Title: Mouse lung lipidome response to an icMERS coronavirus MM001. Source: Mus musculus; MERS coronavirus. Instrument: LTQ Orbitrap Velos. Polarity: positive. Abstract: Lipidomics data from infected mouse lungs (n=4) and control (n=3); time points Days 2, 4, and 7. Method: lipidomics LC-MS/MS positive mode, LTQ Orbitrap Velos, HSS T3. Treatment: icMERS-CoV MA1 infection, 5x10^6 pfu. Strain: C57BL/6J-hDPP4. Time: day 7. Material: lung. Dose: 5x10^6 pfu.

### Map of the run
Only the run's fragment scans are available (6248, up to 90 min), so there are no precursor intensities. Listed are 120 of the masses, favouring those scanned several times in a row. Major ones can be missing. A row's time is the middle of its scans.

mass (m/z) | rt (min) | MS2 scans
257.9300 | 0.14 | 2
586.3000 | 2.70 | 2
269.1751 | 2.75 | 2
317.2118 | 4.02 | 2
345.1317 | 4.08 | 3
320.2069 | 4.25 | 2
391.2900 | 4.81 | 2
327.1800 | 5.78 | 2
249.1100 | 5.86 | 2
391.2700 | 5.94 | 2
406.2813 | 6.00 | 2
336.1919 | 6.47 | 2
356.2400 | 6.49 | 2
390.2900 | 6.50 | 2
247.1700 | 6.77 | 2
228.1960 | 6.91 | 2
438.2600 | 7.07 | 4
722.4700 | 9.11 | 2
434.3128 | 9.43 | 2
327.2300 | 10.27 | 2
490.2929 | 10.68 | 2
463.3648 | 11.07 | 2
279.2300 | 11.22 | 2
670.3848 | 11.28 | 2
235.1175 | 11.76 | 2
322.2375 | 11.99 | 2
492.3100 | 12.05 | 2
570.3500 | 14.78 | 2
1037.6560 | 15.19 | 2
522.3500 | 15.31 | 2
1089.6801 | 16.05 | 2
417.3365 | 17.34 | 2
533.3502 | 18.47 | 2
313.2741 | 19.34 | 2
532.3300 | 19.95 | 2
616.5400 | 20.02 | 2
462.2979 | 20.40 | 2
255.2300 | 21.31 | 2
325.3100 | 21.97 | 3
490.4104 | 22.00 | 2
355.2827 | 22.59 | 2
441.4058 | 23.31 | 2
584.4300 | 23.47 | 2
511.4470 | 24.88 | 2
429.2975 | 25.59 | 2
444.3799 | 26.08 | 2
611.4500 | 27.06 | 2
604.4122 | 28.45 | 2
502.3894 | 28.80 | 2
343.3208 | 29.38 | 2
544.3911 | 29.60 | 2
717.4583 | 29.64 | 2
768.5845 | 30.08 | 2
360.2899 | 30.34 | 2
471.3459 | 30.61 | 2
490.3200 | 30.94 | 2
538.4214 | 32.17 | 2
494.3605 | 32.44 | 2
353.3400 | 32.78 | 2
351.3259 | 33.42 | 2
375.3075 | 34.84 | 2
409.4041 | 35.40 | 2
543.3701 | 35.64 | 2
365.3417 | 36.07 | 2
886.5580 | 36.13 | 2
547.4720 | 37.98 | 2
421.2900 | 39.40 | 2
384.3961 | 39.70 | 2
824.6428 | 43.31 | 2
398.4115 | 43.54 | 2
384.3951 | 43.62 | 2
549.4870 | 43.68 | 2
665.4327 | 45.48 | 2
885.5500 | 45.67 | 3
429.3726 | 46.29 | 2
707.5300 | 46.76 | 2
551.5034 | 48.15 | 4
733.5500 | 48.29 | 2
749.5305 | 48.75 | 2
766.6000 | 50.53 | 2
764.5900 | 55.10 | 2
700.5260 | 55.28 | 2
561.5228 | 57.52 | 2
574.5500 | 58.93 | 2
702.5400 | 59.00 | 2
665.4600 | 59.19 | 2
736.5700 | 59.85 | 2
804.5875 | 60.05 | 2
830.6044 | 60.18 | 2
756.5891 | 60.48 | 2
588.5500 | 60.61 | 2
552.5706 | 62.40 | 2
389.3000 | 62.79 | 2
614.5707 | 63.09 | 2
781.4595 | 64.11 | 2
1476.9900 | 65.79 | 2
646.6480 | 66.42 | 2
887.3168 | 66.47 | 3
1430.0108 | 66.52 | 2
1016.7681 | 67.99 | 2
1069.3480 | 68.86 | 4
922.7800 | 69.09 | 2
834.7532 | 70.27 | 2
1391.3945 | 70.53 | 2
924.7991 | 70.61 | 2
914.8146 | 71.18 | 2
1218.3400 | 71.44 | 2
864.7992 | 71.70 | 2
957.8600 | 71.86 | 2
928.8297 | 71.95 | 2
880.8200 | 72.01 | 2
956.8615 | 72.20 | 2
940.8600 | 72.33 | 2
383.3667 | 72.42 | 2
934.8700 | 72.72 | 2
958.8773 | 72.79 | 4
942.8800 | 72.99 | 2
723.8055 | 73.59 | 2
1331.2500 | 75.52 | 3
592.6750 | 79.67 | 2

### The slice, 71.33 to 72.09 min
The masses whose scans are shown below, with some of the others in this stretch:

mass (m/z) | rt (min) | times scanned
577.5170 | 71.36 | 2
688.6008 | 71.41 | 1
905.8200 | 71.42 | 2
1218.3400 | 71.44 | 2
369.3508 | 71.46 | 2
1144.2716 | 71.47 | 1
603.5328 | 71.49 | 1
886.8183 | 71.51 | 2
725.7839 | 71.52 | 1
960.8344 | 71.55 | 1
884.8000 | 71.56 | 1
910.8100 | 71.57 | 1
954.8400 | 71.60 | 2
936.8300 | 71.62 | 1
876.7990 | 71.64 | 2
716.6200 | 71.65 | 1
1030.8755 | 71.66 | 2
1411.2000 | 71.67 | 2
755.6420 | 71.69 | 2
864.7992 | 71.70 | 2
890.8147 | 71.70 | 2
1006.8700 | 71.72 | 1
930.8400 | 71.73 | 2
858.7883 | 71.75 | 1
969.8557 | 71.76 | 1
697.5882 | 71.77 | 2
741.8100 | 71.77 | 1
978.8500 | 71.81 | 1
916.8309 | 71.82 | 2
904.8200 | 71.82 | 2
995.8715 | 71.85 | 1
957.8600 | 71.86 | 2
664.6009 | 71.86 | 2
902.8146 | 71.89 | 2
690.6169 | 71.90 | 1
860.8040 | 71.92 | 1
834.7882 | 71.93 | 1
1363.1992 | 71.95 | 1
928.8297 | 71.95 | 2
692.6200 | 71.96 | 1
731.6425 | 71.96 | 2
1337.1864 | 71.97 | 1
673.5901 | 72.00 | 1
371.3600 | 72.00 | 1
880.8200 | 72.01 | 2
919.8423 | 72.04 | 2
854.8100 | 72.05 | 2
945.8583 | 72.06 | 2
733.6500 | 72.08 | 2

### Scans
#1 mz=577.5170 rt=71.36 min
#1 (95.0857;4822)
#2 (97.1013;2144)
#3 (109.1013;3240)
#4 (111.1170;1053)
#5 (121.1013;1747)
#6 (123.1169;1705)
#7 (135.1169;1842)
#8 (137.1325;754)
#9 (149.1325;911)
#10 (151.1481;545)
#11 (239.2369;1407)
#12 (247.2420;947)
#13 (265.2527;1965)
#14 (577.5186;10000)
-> Ion formula C37H69O4+; adduct and structure open. Estimated probability 1.00. Class: Glycerolipids.
Fragment ions:
577.5186 C37H69O4+ (precursor)
265.2527 C18H33O+
247.2420 C18H31+
239.2369 C16H31O+
151.1481 C11H19+
149.1325 C11H17+
137.1325 C10H17+
135.1169 C10H15+
123.1169 C9H15+
121.1013 C9H13+
111.1170 C8H15+
109.1013 C8H13+
97.1013 C7H13+
95.0857 C7H11+

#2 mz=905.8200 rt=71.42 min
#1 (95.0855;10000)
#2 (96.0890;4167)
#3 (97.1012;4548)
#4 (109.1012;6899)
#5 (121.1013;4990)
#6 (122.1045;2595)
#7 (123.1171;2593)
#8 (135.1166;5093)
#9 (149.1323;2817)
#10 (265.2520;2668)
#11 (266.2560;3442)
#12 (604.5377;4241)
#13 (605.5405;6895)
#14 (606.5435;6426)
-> Best ion formula, uncertain: C56H109N2O6+. Another ion of the same compound would help confirm this. Estimated probability 0.52.
Fragment ions:
606.5435 C38H72NO4+
605.5405 C38H71NO4+•
265.2520 C18H33O+
149.1323 C11H17+
135.1166 C10H15+
123.1171 C9H15+
121.1013 C9H13+
109.1012 C8H13+
97.1012 C7H13+
95.0855 C7H11+

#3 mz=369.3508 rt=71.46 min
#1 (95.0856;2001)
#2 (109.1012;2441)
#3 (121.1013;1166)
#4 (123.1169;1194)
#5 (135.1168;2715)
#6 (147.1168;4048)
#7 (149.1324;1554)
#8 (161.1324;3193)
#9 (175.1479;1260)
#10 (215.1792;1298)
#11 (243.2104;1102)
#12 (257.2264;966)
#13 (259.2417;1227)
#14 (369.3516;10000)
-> Ion formula C27H45+; adduct and structure open. Estimated probability 1.00. Class: Steroids and steroid derivatives.
Fragment ions:
369.3516 C27H45+ (precursor)
259.2417 C19H31+ (C8H14 lost)
257.2264 C19H29+ (C8H16 lost)
243.2104 C18H27+ (C9H18 lost)
215.1792 C16H23+ (C11H22 lost)
175.1479 C13H19+ (C14H26 lost)
161.1324 C12H17+
149.1324 C11H17+
147.1168 C11H15+
135.1168 C10H15+
123.1169 C9H15+
121.1013 C9H13+
109.1012 C8H13+
95.0856 C7H11+

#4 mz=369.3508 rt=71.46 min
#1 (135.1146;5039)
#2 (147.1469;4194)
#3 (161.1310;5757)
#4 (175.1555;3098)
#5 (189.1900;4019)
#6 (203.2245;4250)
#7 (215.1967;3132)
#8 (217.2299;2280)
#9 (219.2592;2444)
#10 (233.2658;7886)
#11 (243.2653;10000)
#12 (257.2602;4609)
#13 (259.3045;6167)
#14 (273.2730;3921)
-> Ion formula C27H45+; adduct and structure open. A better scan would help confirm this. Some main peaks are unassigned, so the spectrum may be mixed.

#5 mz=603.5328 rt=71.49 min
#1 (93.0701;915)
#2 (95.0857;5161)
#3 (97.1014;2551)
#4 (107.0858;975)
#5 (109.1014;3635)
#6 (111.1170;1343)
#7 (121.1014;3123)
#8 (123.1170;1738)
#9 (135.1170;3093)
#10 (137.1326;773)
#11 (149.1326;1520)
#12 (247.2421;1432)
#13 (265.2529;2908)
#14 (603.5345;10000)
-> Likely formula C39H72O5 ([M+H-H2O]+, ion C39H71O4+). Estimated probability 0.96. Class: Glycerolipids.
Fragment ions:
603.5345 C39H71O4+ (precursor)
265.2529 C18H33O+
247.2421 C18H31+
149.1326 C11H17+
137.1326 C10H17+
135.1170 C10H15+
123.1170 C9H15+
121.1014 C9H13+
111.1170 C8H15+
109.1014 C8H13+
107.0858 C8H11+
97.1014 C7H13+
95.0857 C7H11+
93.0701 C7H9+

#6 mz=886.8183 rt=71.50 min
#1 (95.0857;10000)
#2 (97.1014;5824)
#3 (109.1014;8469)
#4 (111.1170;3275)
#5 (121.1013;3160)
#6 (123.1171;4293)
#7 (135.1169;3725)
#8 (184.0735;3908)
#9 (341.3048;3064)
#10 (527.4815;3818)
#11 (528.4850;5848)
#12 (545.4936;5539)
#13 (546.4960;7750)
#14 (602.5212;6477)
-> Small ions: 135.1169 C10H15+, 123.1171 C9H15+, 121.1013 C9H13+, 111.1170 C8H15+, 109.1014 C8H13+, 97.1014 C7H13+, 95.0857 C7H11+. No formula scored well. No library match.

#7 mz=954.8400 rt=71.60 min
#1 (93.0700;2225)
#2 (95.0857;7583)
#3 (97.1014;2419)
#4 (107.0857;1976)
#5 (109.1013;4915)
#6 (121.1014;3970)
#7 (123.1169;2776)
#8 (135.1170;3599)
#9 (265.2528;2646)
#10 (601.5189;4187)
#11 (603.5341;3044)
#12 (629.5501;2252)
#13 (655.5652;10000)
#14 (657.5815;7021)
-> [M+NH4]+ of TG 58:5, C61H108O6; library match, given at the level the spectrum supports. Sum composition; the individual chains are not resolved. (triacylglycerol).
Fragment ions:
657.5815 C43H77O4+
655.5652 C43H75O4+
629.5501 C41H73O4+
603.5341 C39H71O4+
601.5189 C39H69O4+
265.2528 C18H33O+
135.1170 C10H15+
123.1169 C9H15+
121.1014 C9H13+
109.1013 C8H13+
107.0857 C8H11+
97.1014 C7H13+
95.0857 C7H11+
93.0700 C7H9+

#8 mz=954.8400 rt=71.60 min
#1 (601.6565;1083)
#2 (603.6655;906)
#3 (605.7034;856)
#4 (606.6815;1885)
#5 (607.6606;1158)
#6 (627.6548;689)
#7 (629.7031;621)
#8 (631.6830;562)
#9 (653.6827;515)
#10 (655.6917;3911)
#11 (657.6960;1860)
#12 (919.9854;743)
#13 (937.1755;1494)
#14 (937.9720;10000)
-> Best ion formula, uncertain: C61H110NO6+. The selected precursor is its M+2 isotope peak.

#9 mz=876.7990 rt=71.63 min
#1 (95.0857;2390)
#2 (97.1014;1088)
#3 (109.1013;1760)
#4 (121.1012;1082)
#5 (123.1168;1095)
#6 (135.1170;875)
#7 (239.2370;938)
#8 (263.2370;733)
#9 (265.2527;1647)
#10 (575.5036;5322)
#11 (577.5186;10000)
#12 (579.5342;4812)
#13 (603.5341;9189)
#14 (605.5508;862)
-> triacylglycerol; TG 52:2; C55H102O6; [M+NH4]+.
Fragment ions:
605.5508 C39H73O4+
603.5341 C39H71O4+
579.5342 C37H71O4+
577.5186 C37H69O4+
575.5036 C37H67O4+
265.2527 C18H33O+
263.2370 C18H31O+
239.2370 C16H31O+
135.1170 C10H15+
123.1168 C9H15+
121.1012 C9H13+
109.1013 C8H13+
97.1014 C7H13+
95.0857 C7H11+

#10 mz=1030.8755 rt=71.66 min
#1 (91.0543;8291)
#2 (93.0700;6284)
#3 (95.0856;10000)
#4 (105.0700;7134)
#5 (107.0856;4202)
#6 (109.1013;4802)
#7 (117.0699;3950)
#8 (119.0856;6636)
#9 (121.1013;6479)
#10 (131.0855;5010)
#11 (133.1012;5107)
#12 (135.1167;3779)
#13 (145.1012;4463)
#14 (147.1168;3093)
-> Likely formula C67H112O6 ([M+NH4]+, ion C67H116NO6+). Estimated probability 0.89. Class: Glycerolipids.
Fragment ions:
147.1168 C11H15+
145.1012 C11H13+
135.1167 C10H15+
133.1012 C10H13+
131.0855 C10H11+
121.1013 C9H13+
119.0856 C9H11+
117.0699 C9H9+
109.1013 C8H13+
107.0856 C8H11+
105.0700 C8H9+
95.0856 C7H11+
93.0700 C7H9+
91.0543 C7H7+

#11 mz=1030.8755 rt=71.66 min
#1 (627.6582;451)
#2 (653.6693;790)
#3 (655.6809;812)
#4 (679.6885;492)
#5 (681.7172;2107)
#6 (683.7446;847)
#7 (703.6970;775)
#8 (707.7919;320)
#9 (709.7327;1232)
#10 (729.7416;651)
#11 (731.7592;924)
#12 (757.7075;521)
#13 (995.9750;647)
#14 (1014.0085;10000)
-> Best ion formula, uncertain: C67H116NO6+. Some main peaks are unassigned, so the spectrum may be mixed.

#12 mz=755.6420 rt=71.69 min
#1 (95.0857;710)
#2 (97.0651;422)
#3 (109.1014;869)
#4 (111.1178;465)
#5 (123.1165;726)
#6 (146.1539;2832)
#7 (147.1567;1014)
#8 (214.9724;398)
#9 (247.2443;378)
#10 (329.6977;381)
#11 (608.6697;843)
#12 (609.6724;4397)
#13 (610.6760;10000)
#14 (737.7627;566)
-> Small ions: 146.1539 C8H20NO+, 123.1165 C9H15+, 109.1014 C8H13+, 95.0857 C7H11+. No formula scored well. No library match.

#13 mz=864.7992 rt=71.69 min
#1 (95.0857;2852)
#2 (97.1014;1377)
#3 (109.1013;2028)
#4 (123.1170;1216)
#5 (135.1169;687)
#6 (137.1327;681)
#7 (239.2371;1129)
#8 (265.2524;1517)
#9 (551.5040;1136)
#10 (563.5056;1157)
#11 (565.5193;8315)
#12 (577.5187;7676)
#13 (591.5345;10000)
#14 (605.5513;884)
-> Lipid: TG 51:1 (C54H102O6, [M+NH4]+). Only the total of carbons and double bonds is known.
Fragment ions:
605.5513 C39H73O4+
591.5345 C38H71O4+
577.5187 C37H69O4+
565.5193 C36H69O4+
563.5056 C36H67O4+
551.5040 C35H67O4+
265.2524 C18H33O+
239.2371 C16H31O+
137.1327 C10H17+
135.1169 C10H15+
123.1170 C9H15+
109.1013 C8H13+
97.1014 C7H13+
95.0857 C7H11+

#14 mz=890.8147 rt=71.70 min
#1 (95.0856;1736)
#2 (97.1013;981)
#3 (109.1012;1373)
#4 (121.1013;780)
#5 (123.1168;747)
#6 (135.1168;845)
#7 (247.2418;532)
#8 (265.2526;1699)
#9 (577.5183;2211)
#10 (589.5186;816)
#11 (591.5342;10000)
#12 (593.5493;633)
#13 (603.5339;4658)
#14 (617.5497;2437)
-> Level 3: TG 53:2 | C56H104O6 | [M+NH4]+. Only the total of carbons and double bonds is known.
Fragment ions:
617.5497 C40H73O4+
603.5339 C39H71O4+
593.5493 C38H73O4+
591.5342 C38H71O4+
589.5186 C38H69O4+
577.5183 C37H69O4+
265.2526 C18H33O+
247.2418 C18H31+
135.1168 C10H15+
123.1168 C9H15+
121.1013 C9H13+
109.1012 C8H13+
97.1013 C7H13+
95.0856 C7H11+

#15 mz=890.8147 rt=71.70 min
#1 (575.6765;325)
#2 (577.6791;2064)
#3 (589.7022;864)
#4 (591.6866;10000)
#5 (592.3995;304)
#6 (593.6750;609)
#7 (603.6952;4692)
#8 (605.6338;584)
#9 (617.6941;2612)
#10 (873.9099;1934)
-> Best ion formula, uncertain: C56H108NO6+. A better scan would help confirm this.

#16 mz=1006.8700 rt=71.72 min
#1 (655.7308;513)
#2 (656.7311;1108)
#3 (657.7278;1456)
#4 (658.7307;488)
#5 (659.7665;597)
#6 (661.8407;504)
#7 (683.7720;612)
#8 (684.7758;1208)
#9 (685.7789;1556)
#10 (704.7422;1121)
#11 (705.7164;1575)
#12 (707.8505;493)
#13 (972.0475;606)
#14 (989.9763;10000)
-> Best ion formula, uncertain: C65H116NO6+. A better scan would help confirm this. Some main peaks are unassigned, so the spectrum may be mixed.

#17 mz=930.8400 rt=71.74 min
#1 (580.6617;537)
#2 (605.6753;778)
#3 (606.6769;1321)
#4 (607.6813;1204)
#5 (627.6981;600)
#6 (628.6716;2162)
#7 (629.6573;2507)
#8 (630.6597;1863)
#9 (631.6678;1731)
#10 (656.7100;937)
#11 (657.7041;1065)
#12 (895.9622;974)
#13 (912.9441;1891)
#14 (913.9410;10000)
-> Best ion formula, uncertain: C59H110NO6+. The selected precursor is its M+2 isotope peak.

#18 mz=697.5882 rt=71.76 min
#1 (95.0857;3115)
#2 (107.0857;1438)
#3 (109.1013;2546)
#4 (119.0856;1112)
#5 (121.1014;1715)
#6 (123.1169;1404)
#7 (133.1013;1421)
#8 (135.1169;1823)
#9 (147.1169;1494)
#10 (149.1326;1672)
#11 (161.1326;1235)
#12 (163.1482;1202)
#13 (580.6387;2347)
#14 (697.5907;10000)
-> Small ions: 163.1482 C12H19+, 161.1326 C12H17+, 149.1326 C11H17+, 147.1169 C11H15+, 135.1169 C10H15+, 133.1013 C10H13+, 123.1169 C9H15+, 121.1014 C9H13+, 119.0856 C9H11+, 109.1013 C8H13+, 107.0857 C8H11+, 95.0857 C7H11+. No formula scored well. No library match.

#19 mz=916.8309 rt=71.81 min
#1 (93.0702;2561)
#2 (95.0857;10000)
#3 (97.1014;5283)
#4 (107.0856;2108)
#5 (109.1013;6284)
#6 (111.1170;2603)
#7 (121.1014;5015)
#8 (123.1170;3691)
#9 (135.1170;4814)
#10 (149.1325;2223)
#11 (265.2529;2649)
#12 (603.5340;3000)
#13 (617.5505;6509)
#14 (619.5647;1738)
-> triacylglycerol; TG 55:3; C58H106O6; [M+NH4]+. Only the total of carbons and double bonds is known.
Fragment ions:
619.5647 C40H75O4+
617.5505 C40H73O4+
603.5340 C39H71O4+
265.2529 C18H33O+
149.1325 C11H17+
135.1170 C10H15+
123.1170 C9H15+
121.1014 C9H13+
111.1170 C8H15+
109.1013 C8H13+
107.0856 C8H11+
97.1014 C7H13+
95.0857 C7H11+
93.0702 C7H9+

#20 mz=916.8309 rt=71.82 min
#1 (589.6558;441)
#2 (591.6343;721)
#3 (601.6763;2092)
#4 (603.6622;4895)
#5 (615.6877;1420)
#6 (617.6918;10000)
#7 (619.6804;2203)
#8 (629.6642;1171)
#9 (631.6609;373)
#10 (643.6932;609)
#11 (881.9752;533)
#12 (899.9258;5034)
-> Best ion formula, uncertain: C58H110NO6+. A better scan would help confirm this.

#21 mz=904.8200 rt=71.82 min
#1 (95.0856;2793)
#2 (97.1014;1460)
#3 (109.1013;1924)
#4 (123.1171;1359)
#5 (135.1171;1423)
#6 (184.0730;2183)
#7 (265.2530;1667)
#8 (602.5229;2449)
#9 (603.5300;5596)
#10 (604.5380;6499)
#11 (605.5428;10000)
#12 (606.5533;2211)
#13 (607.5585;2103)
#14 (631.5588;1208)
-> Ion formula C57H108NO6+; adduct and structure open. Estimated probability 0.91. Class: Glycerolipids. The selected precursor is its M+2 isotope peak.

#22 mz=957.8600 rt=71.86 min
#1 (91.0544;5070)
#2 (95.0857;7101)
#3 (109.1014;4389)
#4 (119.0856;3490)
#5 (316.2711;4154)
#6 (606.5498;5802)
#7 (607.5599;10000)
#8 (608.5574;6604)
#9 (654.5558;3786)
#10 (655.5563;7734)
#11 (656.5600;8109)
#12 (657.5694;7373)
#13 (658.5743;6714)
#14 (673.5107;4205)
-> Best ion formula, uncertain: C60H113N2O6+. Another ion of the same compound would help confirm this. Estimated probability 0.51.
Fragment ions:
658.5743 C42H76NO4+
657.5694 C42H75NO4+•
656.5600 C42H74NO4+
655.5563 C42H73NO4+•
608.5574 C38H74NO4+
606.5498 C38H72NO4+
119.0856 C9H11+
109.1014 C8H13+
95.0857 C7H11+
91.0544 C7H7+

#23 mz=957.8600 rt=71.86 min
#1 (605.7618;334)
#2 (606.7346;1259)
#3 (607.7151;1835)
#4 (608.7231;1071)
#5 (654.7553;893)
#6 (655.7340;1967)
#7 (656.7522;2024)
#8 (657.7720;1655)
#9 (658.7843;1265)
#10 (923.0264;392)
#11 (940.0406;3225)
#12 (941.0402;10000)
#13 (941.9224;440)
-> Ion formula C60H113N2O6+; adduct and structure open. Another ion of the same compound would help confirm this. Some main peaks are unassigned, so the spectrum may be mixed.

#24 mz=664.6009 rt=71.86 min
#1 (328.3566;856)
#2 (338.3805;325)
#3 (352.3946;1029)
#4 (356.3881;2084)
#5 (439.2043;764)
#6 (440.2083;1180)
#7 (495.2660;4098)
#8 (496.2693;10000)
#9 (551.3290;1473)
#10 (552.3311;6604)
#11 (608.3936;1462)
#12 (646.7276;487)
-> Likely inorganic or metal-containing ion. A better scan would help confirm this. Estimated probability 0.76.

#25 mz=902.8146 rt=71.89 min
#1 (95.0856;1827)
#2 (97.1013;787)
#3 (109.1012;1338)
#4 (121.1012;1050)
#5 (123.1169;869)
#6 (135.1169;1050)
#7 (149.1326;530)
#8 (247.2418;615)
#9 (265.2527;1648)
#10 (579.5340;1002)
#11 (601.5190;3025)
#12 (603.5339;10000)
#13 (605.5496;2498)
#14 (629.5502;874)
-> Lipid: TG 54:3 (C57H104O6, [M+NH4]+).
Fragment ions:
629.5502 C41H73O4+
605.5496 C39H73O4+
603.5339 C39H71O4+
601.5190 C39H69O4+
579.5340 C37H71O4+
265.2527 C18H33O+
247.2418 C18H31+
149.1326 C11H17+
135.1169 C10H15+
123.1169 C9H15+
121.1012 C9H13+
109.1012 C8H13+
97.1013 C7H13+
95.0856 C7H11+

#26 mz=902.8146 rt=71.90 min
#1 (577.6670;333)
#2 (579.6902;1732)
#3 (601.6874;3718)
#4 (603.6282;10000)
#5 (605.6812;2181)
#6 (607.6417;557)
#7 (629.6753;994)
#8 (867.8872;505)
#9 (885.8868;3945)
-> Ion formula C57H108NO6+; adduct and structure open. Estimated probability 0.92. Class: Glycerolipids.
Fragment ions:
607.6417 C41H83O2+

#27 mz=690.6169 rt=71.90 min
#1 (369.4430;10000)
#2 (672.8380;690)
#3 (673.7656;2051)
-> Best ion formula, uncertain: C47H80NO2+. Some main peaks are unassigned, so the spectrum may be mixed.

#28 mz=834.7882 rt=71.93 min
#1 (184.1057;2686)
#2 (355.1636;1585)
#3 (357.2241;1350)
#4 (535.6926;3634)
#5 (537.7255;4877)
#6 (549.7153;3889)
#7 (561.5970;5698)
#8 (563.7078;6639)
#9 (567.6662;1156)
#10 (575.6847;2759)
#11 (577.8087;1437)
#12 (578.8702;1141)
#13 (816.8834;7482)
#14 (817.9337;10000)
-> Best ion formula, uncertain: C53H104NO5+.

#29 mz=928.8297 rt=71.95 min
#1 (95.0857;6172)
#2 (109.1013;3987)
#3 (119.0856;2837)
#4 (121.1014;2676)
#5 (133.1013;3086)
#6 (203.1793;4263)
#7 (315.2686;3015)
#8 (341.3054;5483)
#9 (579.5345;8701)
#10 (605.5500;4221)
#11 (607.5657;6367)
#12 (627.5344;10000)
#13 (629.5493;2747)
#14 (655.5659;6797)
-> triacylglycerol; TG 56:4; C59H106O6; [M+NH4]+. Only the total of carbons and double bonds is known.
Fragment ions:
655.5659 C43H75O4+
629.5493 C41H73O4+
627.5344 C41H71O4+
607.5657 C39H75O4+
605.5500 C39H73O4+
579.5345 C37H71O4+
341.3054 C21H41O3+
315.2686 C22H35O+
203.1793 C15H23+
133.1013 C10H13+
121.1014 C9H13+
119.0856 C9H11+
109.1013 C8H13+
95.0857 C7H11+

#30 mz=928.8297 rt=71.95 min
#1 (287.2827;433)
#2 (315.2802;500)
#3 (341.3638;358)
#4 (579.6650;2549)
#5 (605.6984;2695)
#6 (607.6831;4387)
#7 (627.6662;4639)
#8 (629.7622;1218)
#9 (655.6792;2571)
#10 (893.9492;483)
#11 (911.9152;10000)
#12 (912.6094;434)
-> Best ion formula, uncertain: C59H110NO6+.

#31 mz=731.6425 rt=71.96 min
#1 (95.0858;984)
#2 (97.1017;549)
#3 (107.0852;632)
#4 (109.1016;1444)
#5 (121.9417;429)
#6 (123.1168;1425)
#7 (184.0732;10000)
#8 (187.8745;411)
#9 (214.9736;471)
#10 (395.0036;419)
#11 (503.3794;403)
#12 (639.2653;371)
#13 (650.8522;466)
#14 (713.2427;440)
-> Small ions: 123.1168 C9H15+, 109.1016 C8H13+, 107.0852 C8H11+, 97.1017 C7H13+, 95.0858 C7H11+. Formula candidates: C42H88N2O5P+, score 0.19. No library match.

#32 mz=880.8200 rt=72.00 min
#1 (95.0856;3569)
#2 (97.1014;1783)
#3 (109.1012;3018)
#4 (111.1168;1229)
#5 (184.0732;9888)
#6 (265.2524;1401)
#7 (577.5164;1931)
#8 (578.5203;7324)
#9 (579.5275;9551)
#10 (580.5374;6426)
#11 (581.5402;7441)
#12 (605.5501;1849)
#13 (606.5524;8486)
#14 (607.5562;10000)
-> Small ions: 111.1168 C8H15+, 109.1012 C8H13+, 97.1014 C7H13+, 95.0856 C7H11+. No formula scored well. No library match.

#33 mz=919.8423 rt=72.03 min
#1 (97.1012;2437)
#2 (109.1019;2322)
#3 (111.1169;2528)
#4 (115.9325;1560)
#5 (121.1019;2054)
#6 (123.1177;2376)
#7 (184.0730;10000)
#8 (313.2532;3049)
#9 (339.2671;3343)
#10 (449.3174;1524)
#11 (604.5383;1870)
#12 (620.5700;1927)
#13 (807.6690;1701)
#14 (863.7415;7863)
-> Small ions: 123.1177 C9H15+, 121.1019 C9H13+, 111.1169 C8H15+, 109.1019 C8H13+, 97.1012 C7H13+. No formula scored well. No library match.

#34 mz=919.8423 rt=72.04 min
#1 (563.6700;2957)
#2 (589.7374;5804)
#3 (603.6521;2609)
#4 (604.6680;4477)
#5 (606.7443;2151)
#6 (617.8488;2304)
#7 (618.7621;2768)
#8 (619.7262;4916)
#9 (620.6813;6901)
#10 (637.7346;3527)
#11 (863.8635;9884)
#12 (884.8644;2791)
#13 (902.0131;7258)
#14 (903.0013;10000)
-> Best ion formula, uncertain: C57H111N2O6+. Another ion of the same compound would help confirm this.

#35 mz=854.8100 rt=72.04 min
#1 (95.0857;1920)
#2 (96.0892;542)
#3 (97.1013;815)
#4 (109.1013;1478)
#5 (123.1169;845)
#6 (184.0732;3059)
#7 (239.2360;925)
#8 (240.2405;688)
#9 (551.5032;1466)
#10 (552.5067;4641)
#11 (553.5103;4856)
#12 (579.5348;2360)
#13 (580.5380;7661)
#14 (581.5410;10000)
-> Small ions: 123.1169 C9H15+, 109.1013 C8H13+, 97.1013 C7H13+, 95.0857 C7H11+. No formula scored well. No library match.

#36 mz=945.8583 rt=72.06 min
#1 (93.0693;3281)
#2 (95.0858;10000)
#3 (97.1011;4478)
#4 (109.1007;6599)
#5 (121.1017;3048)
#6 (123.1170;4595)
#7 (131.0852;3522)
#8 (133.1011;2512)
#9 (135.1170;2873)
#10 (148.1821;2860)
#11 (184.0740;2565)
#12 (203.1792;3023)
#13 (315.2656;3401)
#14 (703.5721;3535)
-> Small ions: 135.1170 C10H15+, 133.1011 C10H13+, 131.0852 C10H11+, 123.1170 C9H15+, 121.1017 C9H13+, 97.1011 C7H13+, 95.0858 C7H11+. No formula scored well. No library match.

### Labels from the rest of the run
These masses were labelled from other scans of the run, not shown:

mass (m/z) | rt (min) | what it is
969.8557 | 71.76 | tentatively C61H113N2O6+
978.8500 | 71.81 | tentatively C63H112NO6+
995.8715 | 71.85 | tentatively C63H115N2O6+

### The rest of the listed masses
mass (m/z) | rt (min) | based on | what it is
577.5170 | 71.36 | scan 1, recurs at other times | C37H69O4+ (perhaps background, or a peak's tail)
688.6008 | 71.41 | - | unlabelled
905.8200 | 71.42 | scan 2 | tentatively C56H109N2O6+
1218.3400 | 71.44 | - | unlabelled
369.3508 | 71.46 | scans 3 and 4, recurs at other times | C27H45+ (perhaps background, or a peak's tail)
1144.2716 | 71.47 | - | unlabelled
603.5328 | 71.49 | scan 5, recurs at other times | probably C39H72O5 [M+H-H2O]+ (perhaps background, or a peak's tail)
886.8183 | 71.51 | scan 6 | unlabelled
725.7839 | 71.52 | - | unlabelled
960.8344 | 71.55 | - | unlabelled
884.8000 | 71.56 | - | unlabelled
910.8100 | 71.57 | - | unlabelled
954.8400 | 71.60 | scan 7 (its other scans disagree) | putatively TG 58:5, C61H108O6 [M+NH4]+
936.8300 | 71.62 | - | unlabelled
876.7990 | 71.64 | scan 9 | TG 52:2, C55H102O6 [M+NH4]+
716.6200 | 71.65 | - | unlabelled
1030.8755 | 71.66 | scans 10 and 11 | probably C67H112O6 [M+NH4]+
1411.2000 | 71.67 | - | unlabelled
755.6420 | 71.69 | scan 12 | unlabelled
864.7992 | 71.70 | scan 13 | TG 51:1, C54H102O6 [M+NH4]+
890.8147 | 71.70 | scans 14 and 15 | TG 53:2, C56H104O6 [M+NH4]+
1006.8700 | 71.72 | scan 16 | tentatively C65H116NO6+ (the spectrum may be mixed)
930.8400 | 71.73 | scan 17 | perhaps an isotope peak of C59H110NO6+
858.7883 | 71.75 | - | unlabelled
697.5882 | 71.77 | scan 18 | unlabelled
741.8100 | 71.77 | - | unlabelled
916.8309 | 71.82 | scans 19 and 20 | TG 55:3, C58H106O6 [M+NH4]+
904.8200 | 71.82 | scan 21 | perhaps an isotope peak of C57H108NO6+
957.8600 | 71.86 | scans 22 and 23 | tentatively C60H113N2O6+
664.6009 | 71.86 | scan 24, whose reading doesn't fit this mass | unlabelled
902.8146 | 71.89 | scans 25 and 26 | TG 54:3, C57H104O6 [M+NH4]+
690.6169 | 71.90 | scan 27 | tentatively C47H80NO2+ (the spectrum may be mixed)
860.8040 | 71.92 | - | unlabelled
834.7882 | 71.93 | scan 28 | tentatively C53H104NO5+
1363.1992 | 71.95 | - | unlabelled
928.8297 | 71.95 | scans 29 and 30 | TG 56:4, C59H106O6 [M+NH4]+
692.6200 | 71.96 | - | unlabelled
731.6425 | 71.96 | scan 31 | unlabelled
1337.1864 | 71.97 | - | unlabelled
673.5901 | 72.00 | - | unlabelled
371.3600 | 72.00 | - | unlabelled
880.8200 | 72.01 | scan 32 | unlabelled
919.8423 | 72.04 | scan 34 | tentatively C57H111N2O6+
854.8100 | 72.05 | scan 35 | unlabelled
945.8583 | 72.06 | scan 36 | unlabelled
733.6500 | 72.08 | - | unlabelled